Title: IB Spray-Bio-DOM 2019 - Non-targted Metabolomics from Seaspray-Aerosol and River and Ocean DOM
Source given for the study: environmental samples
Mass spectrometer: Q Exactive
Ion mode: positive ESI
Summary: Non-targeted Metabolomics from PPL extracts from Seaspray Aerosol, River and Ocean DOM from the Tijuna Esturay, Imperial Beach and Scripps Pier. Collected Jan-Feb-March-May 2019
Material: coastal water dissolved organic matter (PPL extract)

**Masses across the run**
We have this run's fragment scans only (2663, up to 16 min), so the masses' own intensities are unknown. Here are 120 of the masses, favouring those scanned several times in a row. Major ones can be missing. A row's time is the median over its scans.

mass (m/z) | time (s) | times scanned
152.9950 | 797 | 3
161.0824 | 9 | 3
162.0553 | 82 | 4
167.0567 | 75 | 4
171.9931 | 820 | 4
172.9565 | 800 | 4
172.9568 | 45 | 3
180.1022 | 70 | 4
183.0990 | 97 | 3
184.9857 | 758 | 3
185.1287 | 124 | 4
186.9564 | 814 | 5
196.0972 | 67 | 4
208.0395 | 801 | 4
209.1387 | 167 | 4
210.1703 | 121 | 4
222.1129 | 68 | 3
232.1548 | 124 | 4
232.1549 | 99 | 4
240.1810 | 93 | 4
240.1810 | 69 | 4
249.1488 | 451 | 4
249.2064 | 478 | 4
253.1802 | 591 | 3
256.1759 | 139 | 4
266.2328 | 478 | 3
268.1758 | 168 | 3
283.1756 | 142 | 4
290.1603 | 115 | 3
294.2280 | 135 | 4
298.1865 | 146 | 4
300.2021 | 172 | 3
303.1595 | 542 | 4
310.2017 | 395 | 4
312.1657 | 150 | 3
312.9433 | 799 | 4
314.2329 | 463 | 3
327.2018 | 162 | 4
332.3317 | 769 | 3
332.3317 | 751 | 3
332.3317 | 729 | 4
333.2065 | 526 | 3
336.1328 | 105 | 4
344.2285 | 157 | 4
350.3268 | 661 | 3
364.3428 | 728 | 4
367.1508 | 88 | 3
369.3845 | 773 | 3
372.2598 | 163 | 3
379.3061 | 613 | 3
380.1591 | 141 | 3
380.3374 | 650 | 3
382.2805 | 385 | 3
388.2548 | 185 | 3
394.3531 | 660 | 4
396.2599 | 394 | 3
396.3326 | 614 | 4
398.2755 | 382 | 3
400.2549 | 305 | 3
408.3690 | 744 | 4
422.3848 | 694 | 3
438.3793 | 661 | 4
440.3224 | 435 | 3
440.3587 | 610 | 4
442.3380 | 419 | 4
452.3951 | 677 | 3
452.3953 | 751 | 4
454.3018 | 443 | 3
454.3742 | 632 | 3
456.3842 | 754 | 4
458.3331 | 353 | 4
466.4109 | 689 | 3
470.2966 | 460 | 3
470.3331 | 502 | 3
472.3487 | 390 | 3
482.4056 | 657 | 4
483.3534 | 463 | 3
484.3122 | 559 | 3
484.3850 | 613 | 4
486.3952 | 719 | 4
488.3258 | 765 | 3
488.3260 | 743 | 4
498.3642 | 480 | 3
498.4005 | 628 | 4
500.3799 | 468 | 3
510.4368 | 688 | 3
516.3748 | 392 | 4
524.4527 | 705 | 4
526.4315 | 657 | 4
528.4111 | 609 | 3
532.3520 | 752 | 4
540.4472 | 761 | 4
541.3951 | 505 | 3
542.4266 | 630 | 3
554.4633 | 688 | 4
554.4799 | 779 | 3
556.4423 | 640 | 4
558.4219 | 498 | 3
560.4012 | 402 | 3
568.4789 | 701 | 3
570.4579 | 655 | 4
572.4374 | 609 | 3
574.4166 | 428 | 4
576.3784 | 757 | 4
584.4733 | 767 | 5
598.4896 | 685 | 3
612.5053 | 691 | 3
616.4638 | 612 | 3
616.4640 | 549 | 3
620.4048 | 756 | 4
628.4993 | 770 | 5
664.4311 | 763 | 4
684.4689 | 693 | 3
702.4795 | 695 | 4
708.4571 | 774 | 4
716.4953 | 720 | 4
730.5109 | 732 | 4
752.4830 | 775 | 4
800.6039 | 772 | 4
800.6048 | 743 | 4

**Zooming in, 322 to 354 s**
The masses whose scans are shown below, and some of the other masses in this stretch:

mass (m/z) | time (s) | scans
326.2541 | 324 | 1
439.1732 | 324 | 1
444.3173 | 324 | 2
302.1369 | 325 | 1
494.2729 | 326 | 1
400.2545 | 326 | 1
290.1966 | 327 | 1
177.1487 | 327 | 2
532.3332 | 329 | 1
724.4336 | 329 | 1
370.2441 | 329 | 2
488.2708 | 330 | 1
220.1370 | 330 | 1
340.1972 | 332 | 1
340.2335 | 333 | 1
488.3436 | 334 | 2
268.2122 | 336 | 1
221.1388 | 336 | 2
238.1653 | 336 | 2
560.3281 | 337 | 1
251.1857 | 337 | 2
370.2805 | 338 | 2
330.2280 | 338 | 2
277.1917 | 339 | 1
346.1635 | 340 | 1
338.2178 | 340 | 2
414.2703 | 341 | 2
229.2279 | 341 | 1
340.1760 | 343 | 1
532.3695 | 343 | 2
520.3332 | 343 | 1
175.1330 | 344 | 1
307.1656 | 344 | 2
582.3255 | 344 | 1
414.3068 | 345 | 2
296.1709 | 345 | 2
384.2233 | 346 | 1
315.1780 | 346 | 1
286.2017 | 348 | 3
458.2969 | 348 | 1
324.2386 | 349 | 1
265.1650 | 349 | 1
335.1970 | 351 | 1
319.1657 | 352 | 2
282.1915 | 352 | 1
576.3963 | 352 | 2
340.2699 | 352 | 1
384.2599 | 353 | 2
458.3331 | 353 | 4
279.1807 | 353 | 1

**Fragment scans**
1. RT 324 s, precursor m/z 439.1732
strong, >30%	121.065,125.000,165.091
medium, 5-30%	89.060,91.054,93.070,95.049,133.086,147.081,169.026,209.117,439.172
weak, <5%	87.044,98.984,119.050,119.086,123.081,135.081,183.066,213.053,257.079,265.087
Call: Formula candidates: C18H32O10P+, score 0.54; C23H28NaO7+, score 0.25. Top candidate: [M+H]+ of C18H31O10P. Assuming C18H32O10P+: fragments: 257.079 C8H18O7P+, 213.053 C6H14O6P+, 209.117 C12H17O3+, 183.066 C9H11O4+, 169.026 C4H10O5P+, 165.091 C10H13O2+, 147.081 C10H11O+, 125.000 C2H6O4P+, 121.065 C8H9O+, 119.086 C9H11+, 98.984 H4O4P+, 95.049 C6H7O+, 93.070 C7H9+, 91.054 C7H7+, 89.060 C4H9O2+.

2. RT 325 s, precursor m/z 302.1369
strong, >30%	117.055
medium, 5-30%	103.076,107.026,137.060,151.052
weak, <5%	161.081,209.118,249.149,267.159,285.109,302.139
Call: Best ion formula, uncertain: C17H20NO4+.
Peak formulas, by exact mass: 103.076: C5H11O2+; 117.055: C5H9O3+; 137.060: C8H9O2+; 302.139: C17H20NO4+ (precursor)

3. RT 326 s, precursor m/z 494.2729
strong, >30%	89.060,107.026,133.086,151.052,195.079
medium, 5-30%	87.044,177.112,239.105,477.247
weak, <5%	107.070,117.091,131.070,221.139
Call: Tentatively OCCOCCOCCOCCOCCOCCOCCOCCOCCOCCCl (C20H41ClO10, [M+NH4]+). Likely class: Organooxygen compounds.
Peak formulas, by exact mass: 87.044: C4H7O2+; 89.060: C4H9O2+; 107.026: C4H8ClO+; 151.052: C6H12ClO2+; 177.112: C8H17O4+; 195.079: C8H16ClO3+; 239.105: C10H20ClO4+; 477.247: C20H42ClO10+ loss of NH3
Structure candidates for C20H41ClO10 [M+NH4]+, most likely first: OCCOCCOCCOCCOCCOCCOCCOCCOCCOCCCl: 0.67; other: 0.33

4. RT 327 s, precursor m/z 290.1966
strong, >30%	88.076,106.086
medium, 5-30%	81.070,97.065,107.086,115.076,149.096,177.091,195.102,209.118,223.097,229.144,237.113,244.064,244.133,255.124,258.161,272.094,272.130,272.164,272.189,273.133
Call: Likely formula C14H27NO5 ([M+H]+, ion C14H28NO5+).
Peak formulas, by exact mass: 81.070: C6H9+; 88.076: C4H10NO+; 97.065: C6H9O+; 106.086: C4H12NO2+; 107.086: C8H11+; 115.076: C6H11O2+; 149.096: C10H13O+; 177.091: C11H13O2+; 195.102: C11H15O3+; 209.118: C12H17O3+; 229.144: C12H21O4+ loss of C2H7NO

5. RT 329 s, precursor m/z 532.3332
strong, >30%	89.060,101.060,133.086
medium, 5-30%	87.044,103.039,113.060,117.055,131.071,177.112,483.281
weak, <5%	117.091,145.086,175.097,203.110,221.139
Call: Likely formula C23H46O12 ([M+NH4]+, ion C23H50NO12+).
Peak formulas, by exact mass: 87.044: C4H7O2+; 89.060: C4H9O2+; 101.060: C5H9O2+; 103.039: C4H7O3+; 113.060: C6H9O2+; 117.055: C5H9O3+; 131.071: C6H11O3+; 177.112: C8H17O4+; 483.281: C22H43O11+
Structure candidates for C23H46O12 [M+NH4]+, most likely first: COC(=O)CCCOCCOCCOCCOCCOCCOCCOCCOCCOCCO (in silico): 0.04; CCOC(=O)CCOCCOCCOCCOCCOCCOCCOCCOCCOCCO: 0.04; OCCOCCOCCOCCOCCOCCOCCOCCOCCOCCOCC1CO1: 0.03; other: 0.89

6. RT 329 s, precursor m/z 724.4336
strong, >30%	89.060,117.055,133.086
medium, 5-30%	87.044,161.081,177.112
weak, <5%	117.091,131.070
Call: Likely formula C31H62O17 ([M+NH4]+, ion C31H66NO17+). Likely class: Carboxylic acids and derivatives.
Peak formulas, by exact mass: 87.044: C4H7O2+; 89.060: C4H9O2+; 117.055: C5H9O3+; 161.081: C7H13O4+; 177.112: C8H17O4+
Structure candidates for C31H62O17 [M+NH4]+, most likely first: COC(=O)COCCOCCOCCOCCOCCOCCOCCOCCOCCOCCOCCOCCOCCOCCO: 0.44; O=C(O)CCOCCOCCOCCOCCOCCOCCOCCOCCOCCOCCOCCOCCOCCOCCO: 0.09; other: 0.47

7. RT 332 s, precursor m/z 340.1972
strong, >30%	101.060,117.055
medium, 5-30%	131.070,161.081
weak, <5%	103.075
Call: Likely formula C14H26O8 ([M+NH4]+, ion C14H30NO8+).
Peak formulas, by exact mass: 101.060: C5H9O2+; 117.055: C5H9O3+; 131.070: C6H11O3+; 161.081: C7H13O4+
Structure candidates for C14H26O8 [M+NH4]+, most likely first: COC(=O)COCCOCCOCCOCCOCC(C)=O (in silico): 0.13; COC(=O)CCOCCOCCOCCOCCC(=O)OC: 0.03; O=CCCOCCOCCOCCOCCOCCC(=O)O: 0.03; other: 0.81

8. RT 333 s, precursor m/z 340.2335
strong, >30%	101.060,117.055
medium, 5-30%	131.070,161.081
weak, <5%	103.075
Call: Likely formula C15H30O7 ([M+NH4]+, ion C15H34NO7+).
Peak formulas, by exact mass: 101.060: C5H9O2+; 117.055: C5H9O3+; 131.070: C6H11O3+; 161.081: C7H13O4+
Structure candidates for C15H30O7 [M+NH4]+, most likely first: CCCCOCCOCCOCCOCCOCC(=O)OC: 0.08; CCOCCOCCOCCOCCOCCC(=O)OCC: 0.04; other: 0.88

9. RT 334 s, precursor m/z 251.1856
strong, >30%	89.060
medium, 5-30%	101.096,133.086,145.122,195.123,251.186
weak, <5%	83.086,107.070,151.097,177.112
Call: [M+H]+ of Tetraethyleneglycol monobutyl ether (C12H26O5); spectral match. CCCCOCCOCCOCCOCCO.
Peak formulas, by exact mass: 83.086: C6H11+; 89.060: C4H9O2+ (*CCOCCO); 101.096: C6H13O+ (*CCOCCCC); 107.070: C4H11O3+ (*OCCOCCO); 145.122: C8H17O2+ (*CCOCCOCCCC); 151.097: C6H15O4+ (*OCCOCCOCCO); 177.112: C8H17O4+ (*CCOCCOCCOCCO); 195.123: C8H19O5+ (*OCCOCCOCCOCCO); 251.186: C12H27O5+ (precursor)

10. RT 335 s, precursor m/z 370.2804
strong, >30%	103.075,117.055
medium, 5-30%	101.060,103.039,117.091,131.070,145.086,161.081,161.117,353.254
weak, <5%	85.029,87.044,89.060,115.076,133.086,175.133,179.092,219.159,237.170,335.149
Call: Likely formula C17H36O7 ([M+NH4]+, ion C17H40NO7+).
Peak formulas, by exact mass: 89.060: C4H9O2+; 101.060: C5H9O2+; 103.039: C4H7O3+; 103.075: C5H11O2+; 117.055: C5H9O3+; 117.091: C6H13O2+; 131.070: C6H11O3+; 145.086: C7H13O3+; 161.081: C7H13O4+; 161.117: C8H17O3+; 175.133: C9H19O3+; 353.254: C17H37O7+ loss of NH3

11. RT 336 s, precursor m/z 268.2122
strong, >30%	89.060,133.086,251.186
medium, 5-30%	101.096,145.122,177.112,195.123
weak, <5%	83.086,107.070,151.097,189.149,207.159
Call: Appears at about the same time as scan 9, and together they fit one molecule, C12H26O5, as [M+H]+ there and [M+NH4]+ here. Best structure, with high confidence: Tetraethyleneglycol monobutyl ether, CCCCOCCOCCOCCOCCO (C12H26O5, [M+NH4]+).
Peak formulas, by exact mass: 83.086: C6H11+; 89.060: C4H9O2+ (*CCOCCO); 101.096: C6H13O+ (*CCOCCCC); 145.122: C8H17O2+ (*CCOCCOCCCC); 195.123: C8H19O5+ (*OCCOCCOCCOCCO); 251.186: C12H27O5+ loss of NH3
Structure candidates for C12H26O5 [M+NH4]+, most likely first: Tetraethyleneglycol monobutyl ether, CCCCOCCOCCOCCOCCO: 0.92; other: 0.08

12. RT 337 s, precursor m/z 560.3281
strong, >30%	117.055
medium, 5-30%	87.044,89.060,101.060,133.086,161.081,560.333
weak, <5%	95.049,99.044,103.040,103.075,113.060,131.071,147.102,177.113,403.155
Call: Likely formula C24H46O13 ([M+NH4]+, ion C24H50NO13+).
Peak formulas, by exact mass: 87.044: C4H7O2+; 89.060: C4H9O2+; 101.060: C5H9O2+; 103.075: C5H11O2+; 117.055: C5H9O3+; 161.081: C7H13O4+; 560.333: C24H50NO13+ (precursor)
Structure candidates for C24H46O13 [M+NH4]+, most likely first: CCOC(=O)CCOCCOCCOCCOCCOCCOCCOCCOCCOCC(=O)OC: 0.10; COC(=O)CCCOCCOCCOCCOCCOCCOCCOCCOCCOCC(=O)OC (in silico): 0.04; COC(=O)COCCOCCOCCOCCOCCOCCOCCOCCOCCOCC(C)=O (in silico): 0.03; other: 0.83

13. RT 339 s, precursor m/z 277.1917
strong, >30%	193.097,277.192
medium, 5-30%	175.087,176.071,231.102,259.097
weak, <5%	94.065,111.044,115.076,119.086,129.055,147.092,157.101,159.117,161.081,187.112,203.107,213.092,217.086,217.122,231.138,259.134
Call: Likely formula C16H24N2O2 ([M+H]+, ion C16H25N2O2+).
Peak formulas, by exact mass: 94.065: C6H8N+; 111.044: C6H7O2+; 115.076: C6H11O2+; 119.086: C9H11+; 147.092: C9H11N2+; 157.101: C12H13+; 159.117: C12H15+; 175.087: C10H11N2O+; 176.071: C10H10NO2+; 187.112: C13H15O+ loss of C3H10N2O; 193.097: C10H13N2O2+ loss of C6H12; 203.107: C13H15O2+ loss of C3H10N2; 231.138: C15H19O2+ loss of CH6N2; 277.192: C16H25N2O2+ (precursor)

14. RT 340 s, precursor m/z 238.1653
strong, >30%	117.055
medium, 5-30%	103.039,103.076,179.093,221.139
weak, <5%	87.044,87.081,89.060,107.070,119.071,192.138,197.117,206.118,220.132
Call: Likely formula C10H20O5 ([M+NH4]+, ion C10H24NO5+).
Peak formulas, by exact mass: 103.039: C4H7O3+; 103.076: C5H11O2+; 117.055: C5H9O3+; 179.093: C7H15O5+ loss of C3H9N; 221.139: C10H21O5+ loss of NH3
Structure candidates for C10H20O5 [M+NH4]+, most likely first: methyl 2-[2-(2-propan-2-yloxyethoxy)ethoxy]acetate, COC(=O)COCCOCCOC(C)C: 0.06; methyl 2-[2-(2-propoxyethoxy)ethoxy]acetate, CCCOCCOCCOCC(=O)OC (in silico): 0.05; other: 0.89

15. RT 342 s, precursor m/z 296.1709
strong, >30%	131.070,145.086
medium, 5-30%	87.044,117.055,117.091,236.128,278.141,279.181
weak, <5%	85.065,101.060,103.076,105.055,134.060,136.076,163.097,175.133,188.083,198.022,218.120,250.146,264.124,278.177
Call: Likely formula C12H22O7 ([M+NH4]+, ion C12H26NO7+).
Peak formulas, by exact mass: 87.044: C4H7O2+; 117.055: C5H9O3+; 117.091: C6H13O2+; 131.070: C6H11O3+; 145.086: C7H13O3+; 163.097: C7H15O4+

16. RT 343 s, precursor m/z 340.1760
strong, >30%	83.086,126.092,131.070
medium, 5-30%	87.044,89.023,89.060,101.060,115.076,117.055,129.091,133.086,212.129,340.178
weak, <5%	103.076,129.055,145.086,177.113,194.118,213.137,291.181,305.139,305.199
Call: Ion formula C17H26NO6+; adduct and structure open.
Peak formulas, by exact mass: 83.086: C6H11+; 87.044: C4H7O2+; 89.023: C3H5O3+; 89.060: C4H9O2+; 101.060: C5H9O2+; 115.076: C6H11O2+; 117.055: C5H9O3+; 126.092: C7H12NO+; 129.055: C6H9O3+; 129.091: C7H13O2+; 131.070: C6H11O3+; 177.113: C8H17O4+; 212.129: C11H18NO3+; 340.178: C17H26NO6+ (precursor)

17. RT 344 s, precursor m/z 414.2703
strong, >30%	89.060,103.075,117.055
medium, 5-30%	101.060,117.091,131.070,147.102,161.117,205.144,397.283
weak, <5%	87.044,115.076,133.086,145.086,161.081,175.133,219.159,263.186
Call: Likely formula C18H36O9 ([M+NH4]+, ion C18H40NO9+).
Peak formulas, by exact mass: 89.060: C4H9O2+; 101.060: C5H9O2+; 103.075: C5H11O2+; 117.055: C5H9O3+; 117.091: C6H13O2+; 131.070: C6H11O3+; 147.102: C7H15O3+; 161.081: C7H13O4+; 161.117: C8H17O3+; 205.144: C10H21O4+
Structure candidates for C18H36O9 [M+NH4]+, most likely first: COC(=O)COCCOCCOCCOCCOCCOCCOC(C)C: 0.19; CCOCCOCCOCCOCCOCCOCCOCCC(=O)OC: 0.08; other: 0.73

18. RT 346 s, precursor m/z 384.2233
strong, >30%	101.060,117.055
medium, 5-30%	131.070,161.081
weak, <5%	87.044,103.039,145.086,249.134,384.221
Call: Likely formula C16H30O9 ([M+NH4]+, ion C16H34NO9+).
Peak formulas, by exact mass: 101.060: C5H9O2+; 117.055: C5H9O3+; 131.070: C6H11O3+; 161.081: C7H13O4+; 384.221: C16H34NO9+ (precursor)
Structure candidates for C16H30O9 [M+NH4]+, most likely first: CCOC(=O)CCOCCOCCOCCOCCOCC(=O)OC: 0.10; COC(=O)COCCOCCOCCOCCOCCOCC(C)=O (in silico): 0.05; other: 0.85

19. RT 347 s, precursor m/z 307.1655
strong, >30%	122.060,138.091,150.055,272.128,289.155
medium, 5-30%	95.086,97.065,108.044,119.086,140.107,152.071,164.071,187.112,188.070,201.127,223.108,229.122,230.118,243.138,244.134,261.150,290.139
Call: Ion formula C16H23N2O4+; adduct and structure open.
Peak formulas, by exact mass: 95.086: C7H11+; 97.065: C6H9O+; 108.044: C6H6NO+; 119.086: C9H11+; 122.060: C7H8NO+; 138.091: C8H12NO+; 140.107: C8H14NO+; 150.055: C8H8NO2+; 152.071: C8H10NO2+; 164.071: C9H10NO2+; 187.112: C13H15O+; 188.070: C11H10NO2+; 201.127: C14H17O+; 223.108: C11H15N2O3+ loss of C5H8O; 229.122: C15H17O2+ loss of CH6N2O2; 230.118: C14H16NO2+ loss of C2H7NO2; 244.134: C15H18NO2+ loss of CH5NO2; 272.128: C16H18NO3+ loss of H2O + NH3; 289.155: C16H21N2O3+ loss of H2O; 290.139: C16H20NO4+ loss of NH3

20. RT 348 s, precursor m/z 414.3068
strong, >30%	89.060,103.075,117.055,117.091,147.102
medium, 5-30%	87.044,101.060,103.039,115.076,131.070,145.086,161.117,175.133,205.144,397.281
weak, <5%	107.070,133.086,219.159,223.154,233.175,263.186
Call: Likely formula C19H40O8 ([M+NH4]+, ion C19H44NO8+).
Peak formulas, by exact mass: 87.044: C4H7O2+; 89.060: C4H9O2+; 101.060: C5H9O2+; 103.039: C4H7O3+; 103.075: C5H11O2+; 115.076: C6H11O2+; 117.055: C5H9O3+; 117.091: C6H13O2+; 131.070: C6H11O3+; 145.086: C7H13O3+; 147.102: C7H15O3+; 161.117: C8H17O3+; 175.133: C9H19O3+; 205.144: C10H21O4+

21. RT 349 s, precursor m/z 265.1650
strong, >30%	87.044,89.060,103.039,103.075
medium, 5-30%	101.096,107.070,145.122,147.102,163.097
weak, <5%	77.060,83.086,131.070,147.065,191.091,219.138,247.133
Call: Likely formula C12H24O6 ([M+H]+, ion C12H25O6+). Likely class: Carboxylic acids and derivatives.
Peak formulas, by exact mass: 83.086: C6H11+; 87.044: C4H7O2+; 89.060: C4H9O2+; 101.096: C6H13O+; 103.039: C4H7O3+; 103.075: C5H11O2+; 107.070: C4H11O3+; 145.122: C8H17O2+; 147.102: C7H15O3+; 163.097: C7H15O4+
Structure candidates for C12H24O6 [M+H]+, most likely first: 2-[2-[2-(2-butoxyethoxy)ethoxy]ethoxy]acetic acid, CCCCOCCOCCOCCOCC(=O)O: 0.18; other: 0.82

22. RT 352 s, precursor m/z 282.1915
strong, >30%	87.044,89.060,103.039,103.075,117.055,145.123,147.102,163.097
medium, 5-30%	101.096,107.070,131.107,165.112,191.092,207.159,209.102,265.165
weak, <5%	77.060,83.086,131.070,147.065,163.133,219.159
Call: Appears at about the same time as scan 21, and together they fit one molecule, C12H24O6, as [M+H]+ there and [M+NH4]+ here. Tentatively 2-[2-[2-(2-butoxyethoxy)ethoxy]ethoxy]acetic acid, CCCCOCCOCCOCCOCC(=O)O (C12H24O6, [M+NH4]+). Likely class: Carboxylic acids and derivatives.
Peak formulas, by exact mass: 77.060: C3H9O2+; 83.086: C6H11+; 87.044: C4H7O2+; 89.060: C4H9O2+; 101.096: C6H13O+; 103.039: C4H7O3+; 103.075: C5H11O2+; 107.070: C4H11O3+; 117.055: C5H9O3+; 131.107: C7H15O2+; 145.123: C8H17O2+; 147.065: C6H11O4+; 147.102: C7H15O3+; 163.097: C7H15O4+; 163.133: C8H19O3+; 165.112: C7H17O4+; 207.159: C10H23O4+ loss of C2H5NO2; 209.102: C8H17O6+ loss of C4H11N; 265.165: C12H25O6+ loss of NH3
Structure candidates for C12H24O6 [M+NH4]+, most likely first: 2-[2-[2-(2-butoxyethoxy)ethoxy]ethoxy]acetic acid, CCCCOCCOCCOCCOCC(=O)O: 0.52; other: 0.48

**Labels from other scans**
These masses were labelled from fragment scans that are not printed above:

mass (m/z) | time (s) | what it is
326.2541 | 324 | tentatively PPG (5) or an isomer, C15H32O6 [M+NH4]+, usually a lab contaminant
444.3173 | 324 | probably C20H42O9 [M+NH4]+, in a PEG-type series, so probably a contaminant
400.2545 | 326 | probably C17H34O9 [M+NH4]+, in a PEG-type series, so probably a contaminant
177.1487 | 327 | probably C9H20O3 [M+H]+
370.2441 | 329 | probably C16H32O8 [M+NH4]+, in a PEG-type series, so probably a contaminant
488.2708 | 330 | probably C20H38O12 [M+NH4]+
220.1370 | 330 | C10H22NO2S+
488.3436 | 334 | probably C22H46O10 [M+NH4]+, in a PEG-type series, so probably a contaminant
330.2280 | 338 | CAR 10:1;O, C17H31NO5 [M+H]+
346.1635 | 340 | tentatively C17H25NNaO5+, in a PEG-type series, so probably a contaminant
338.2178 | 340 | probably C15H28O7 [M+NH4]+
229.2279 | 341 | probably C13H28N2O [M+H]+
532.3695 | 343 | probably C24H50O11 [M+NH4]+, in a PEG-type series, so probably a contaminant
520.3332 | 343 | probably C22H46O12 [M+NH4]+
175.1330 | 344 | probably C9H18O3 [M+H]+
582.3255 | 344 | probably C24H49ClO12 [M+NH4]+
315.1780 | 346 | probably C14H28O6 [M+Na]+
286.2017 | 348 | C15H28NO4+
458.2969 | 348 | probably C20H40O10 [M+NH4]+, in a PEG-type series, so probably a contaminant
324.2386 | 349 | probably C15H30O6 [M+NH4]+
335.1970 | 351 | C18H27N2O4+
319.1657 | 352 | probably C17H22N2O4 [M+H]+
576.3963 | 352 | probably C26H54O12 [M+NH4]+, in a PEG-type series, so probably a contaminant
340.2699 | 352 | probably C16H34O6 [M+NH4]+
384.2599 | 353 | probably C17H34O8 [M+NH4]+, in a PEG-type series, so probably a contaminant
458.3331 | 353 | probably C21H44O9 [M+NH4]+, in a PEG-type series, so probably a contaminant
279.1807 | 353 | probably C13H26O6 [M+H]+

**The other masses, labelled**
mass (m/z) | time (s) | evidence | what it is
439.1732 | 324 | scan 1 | not assigned
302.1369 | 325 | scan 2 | tentatively C17H20NO4+, in a PEG-type series, so probably a contaminant
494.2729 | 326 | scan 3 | tentatively OCCOCCOCCOCCOCCOCCOCCOCCOCCOCCCl, C20H41ClO10 [M+NH4]+, usually a lab contaminant
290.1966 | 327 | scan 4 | probably C14H27NO5 [M+H]+
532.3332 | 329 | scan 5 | probably C23H46O12 [M+NH4]+, in a PEG-type series, so probably a contaminant
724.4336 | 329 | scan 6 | probably C31H62O17 [M+NH4]+, in a PEG-type series, so probably a contaminant
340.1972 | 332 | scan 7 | probably C14H26O8 [M+NH4]+, in a PEG-type series, so probably a contaminant
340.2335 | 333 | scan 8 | probably C15H30O7 [M+NH4]+, in a PEG-type series, so probably a contaminant
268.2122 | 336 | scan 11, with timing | probably [M+NH4]+ of the molecule that gives 251.1857 (putatively Tetraethyleneglycol monobutyl ether), usually a lab contaminant
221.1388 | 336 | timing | probably [M+H]+ of the molecule that gives 238.1653 (C10H20O5), in a PEG-type series, so probably a contaminant
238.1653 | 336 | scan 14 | probably C10H20O5 [M+NH4]+, in a PEG-type series, so probably a contaminant
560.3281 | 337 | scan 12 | probably C24H46O13 [M+NH4]+, in a PEG-type series, so probably a contaminant
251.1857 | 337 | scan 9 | putatively Tetraethyleneglycol monobutyl ether, C12H26O5 [M+H]+, usually a lab contaminant
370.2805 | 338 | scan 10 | probably C17H36O7 [M+NH4]+, in a PEG-type series, so probably a contaminant
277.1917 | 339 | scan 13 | probably C16H24N2O2 [M+H]+
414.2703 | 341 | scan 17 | probably C18H36O9 [M+NH4]+, in a PEG-type series, so probably a contaminant
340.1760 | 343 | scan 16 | C17H26NO6+
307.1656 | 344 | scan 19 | C16H23N2O4+
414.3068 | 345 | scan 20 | probably C19H40O8 [M+NH4]+, in a PEG-type series, so probably a contaminant
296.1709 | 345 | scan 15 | probably C12H22O7 [M+NH4]+, in a PEG-type series, so probably a contaminant
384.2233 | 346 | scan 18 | probably C16H30O9 [M+NH4]+, in a PEG-type series, so probably a contaminant
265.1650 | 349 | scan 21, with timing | probably [M+H]+ of the molecule that gives 282.1915 (C12H24O6), usually a lab contaminant
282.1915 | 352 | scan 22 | tentatively 2-[2-[2-(2-butoxyethoxy)ethoxy]ethoxy]acetic acid, C12H24O6 [M+NH4]+, usually a lab contaminant

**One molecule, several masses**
- At 336 s, 2 masses probably come from one molecule, C10H20O5, in a PEG-type series, so probably a contaminant: 238.1653 [M+NH4]+ and 221.1388 [M+H]+.
- At 337 s, 2 masses probably come from one molecule, putatively Tetraethyleneglycol monobutyl ether (C12H26O5), usually a lab contaminant: 251.1857 [M+H]+ and 268.2122 [M+NH4]+.
- At 352 s, 2 masses probably come from one molecule, tentatively 2-[2-[2-(2-butoxyethoxy)ethoxy]ethoxy]acetic acid (C12H24O6), usually a lab contaminant: 282.1915 [M+NH4]+ and 265.1650 [M+H]+.